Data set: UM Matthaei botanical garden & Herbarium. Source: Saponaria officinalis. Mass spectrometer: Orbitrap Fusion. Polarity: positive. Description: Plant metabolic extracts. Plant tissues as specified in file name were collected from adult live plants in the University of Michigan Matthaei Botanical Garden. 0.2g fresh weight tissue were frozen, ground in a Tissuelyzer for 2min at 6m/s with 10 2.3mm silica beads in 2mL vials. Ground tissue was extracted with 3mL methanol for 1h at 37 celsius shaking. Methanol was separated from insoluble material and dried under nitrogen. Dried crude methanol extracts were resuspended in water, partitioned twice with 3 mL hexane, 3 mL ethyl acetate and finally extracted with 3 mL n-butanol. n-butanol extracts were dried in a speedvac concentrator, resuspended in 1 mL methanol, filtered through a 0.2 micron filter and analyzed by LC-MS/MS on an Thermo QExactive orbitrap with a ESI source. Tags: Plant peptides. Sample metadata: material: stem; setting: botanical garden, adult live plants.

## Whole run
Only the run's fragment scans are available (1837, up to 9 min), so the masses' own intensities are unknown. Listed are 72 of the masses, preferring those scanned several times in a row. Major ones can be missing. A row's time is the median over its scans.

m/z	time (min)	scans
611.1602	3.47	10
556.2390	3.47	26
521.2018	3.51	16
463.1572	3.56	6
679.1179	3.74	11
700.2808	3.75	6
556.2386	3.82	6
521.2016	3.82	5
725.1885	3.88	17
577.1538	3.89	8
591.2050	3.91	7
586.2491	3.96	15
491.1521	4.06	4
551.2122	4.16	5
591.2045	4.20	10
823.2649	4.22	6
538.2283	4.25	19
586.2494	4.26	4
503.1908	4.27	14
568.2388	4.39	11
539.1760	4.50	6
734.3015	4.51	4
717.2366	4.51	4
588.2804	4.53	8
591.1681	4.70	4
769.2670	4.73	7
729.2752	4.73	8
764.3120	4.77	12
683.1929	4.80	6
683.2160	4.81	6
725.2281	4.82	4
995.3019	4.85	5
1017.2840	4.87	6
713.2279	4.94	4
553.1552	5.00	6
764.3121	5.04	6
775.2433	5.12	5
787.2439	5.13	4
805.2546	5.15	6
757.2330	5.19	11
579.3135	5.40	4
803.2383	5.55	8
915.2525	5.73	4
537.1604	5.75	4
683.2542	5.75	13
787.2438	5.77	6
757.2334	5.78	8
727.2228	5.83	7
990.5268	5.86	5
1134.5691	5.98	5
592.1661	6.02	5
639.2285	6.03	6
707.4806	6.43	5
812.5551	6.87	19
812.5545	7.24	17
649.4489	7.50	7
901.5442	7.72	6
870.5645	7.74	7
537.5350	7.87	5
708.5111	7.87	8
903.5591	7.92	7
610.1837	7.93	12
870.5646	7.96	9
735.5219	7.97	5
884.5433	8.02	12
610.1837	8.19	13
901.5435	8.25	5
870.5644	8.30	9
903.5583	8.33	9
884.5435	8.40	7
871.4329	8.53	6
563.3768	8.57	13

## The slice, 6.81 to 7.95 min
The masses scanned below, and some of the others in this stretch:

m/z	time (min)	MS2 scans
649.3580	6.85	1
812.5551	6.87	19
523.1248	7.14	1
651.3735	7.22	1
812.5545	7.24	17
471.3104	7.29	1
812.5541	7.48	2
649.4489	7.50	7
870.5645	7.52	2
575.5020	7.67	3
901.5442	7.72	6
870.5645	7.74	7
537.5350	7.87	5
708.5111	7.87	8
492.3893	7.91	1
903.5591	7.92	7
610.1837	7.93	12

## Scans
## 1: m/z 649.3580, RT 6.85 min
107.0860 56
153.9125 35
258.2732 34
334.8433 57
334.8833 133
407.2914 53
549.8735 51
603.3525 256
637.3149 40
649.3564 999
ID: Ion formula probably C33H54NaO11+. This ion alone may not settle the call.

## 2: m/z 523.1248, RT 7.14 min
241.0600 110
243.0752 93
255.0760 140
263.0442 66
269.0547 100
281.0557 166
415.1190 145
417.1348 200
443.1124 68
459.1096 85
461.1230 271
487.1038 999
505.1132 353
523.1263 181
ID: Mass differences fit H2O to 505.1132, 2 H2O to 487.1038.

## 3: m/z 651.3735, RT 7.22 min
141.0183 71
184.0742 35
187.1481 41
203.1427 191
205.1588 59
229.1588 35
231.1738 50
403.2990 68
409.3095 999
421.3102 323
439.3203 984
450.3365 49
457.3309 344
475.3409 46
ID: Likely formula C35H54O11 ([M+H]+, ion C35H55O11+). Estimated probability 0.86.
Peaks:
m/z 141.0183 C6H5O4+
m/z 187.1481 C14H19+
m/z 203.1427 C14H19O+
m/z 205.1588 C14H21O+
m/z 231.1738 C16H23O+
m/z 409.3095 C28H41O2+
m/z 421.3102 C29H41O2+
m/z 439.3203 C29H43O3+
m/z 457.3309 C29H45O4+
m/z 475.3409 C29H47O5+

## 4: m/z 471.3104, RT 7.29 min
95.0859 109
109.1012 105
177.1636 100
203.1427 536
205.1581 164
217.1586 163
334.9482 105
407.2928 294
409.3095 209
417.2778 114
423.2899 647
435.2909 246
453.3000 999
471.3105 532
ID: Composition C29H43O5+; not identified further. Estimated probability 1.00.
Peaks:
m/z 95.0859 C7H11+
m/z 109.1012 C8H13+
m/z 177.1636 C13H21+
m/z 203.1427 C14H19O+
m/z 205.1581 C14H21O+
m/z 217.1586 C15H21O+
m/z 409.3095 C28H41O2+ loss of CH2O3
m/z 417.2778 C29H37O2+ loss of 3 H2O
m/z 423.2899 C28H39O3+ loss of CH4O2
m/z 453.3000 C29H41O4+ loss of H2O
m/z 471.3105 C29H43O5+ (precursor)

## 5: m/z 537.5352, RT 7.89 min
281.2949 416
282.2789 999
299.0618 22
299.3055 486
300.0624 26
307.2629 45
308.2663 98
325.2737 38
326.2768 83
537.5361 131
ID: [M+H]+ of C34H68N2O2; probably N-[2-(hexadecanoylamino)ethyl]hexadecanamide, CCCCCCCCCCCCCCCC(=O)NCCNC(=O)CCCCCCCCCCCCCCC or a near isomer. Estimated probability 0.72.
Peaks:
m/z 281.2949 C18H37N2+
m/z 282.2789 C18H36NO+
m/z 299.3055 C18H39N2O+
m/z 537.5361 C34H69N2O2+ (precursor)

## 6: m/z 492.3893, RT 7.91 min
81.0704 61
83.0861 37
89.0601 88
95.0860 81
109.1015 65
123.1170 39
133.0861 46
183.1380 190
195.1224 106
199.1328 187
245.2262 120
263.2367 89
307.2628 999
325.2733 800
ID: Likely formula C26H50O7 ([M+NH4]+, ion C26H54NO7+). Some main peaks are unassigned, so the spectrum may be mixed.

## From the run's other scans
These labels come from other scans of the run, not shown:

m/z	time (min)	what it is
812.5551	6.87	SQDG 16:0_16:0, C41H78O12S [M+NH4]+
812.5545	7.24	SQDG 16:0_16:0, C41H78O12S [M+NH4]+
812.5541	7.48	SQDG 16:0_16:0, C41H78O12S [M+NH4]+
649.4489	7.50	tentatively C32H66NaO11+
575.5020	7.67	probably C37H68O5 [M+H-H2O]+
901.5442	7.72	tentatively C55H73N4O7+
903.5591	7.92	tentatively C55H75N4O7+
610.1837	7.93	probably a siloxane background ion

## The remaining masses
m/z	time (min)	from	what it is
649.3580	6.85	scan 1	tentatively C33H54NaO11+
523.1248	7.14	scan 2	unknown
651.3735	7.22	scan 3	probably C35H54O11 [M+H]+
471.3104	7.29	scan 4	C29H43O5+
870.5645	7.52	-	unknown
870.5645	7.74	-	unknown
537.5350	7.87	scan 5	likely N-[2-(hexadecanoylamino)ethyl]hexadecanamide or an isomer, C34H68N2O2 [M+H]+, usually a lab contaminant
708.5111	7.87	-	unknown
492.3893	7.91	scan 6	probably C26H50O7 [M+NH4]+ (the spectrum may be mixed)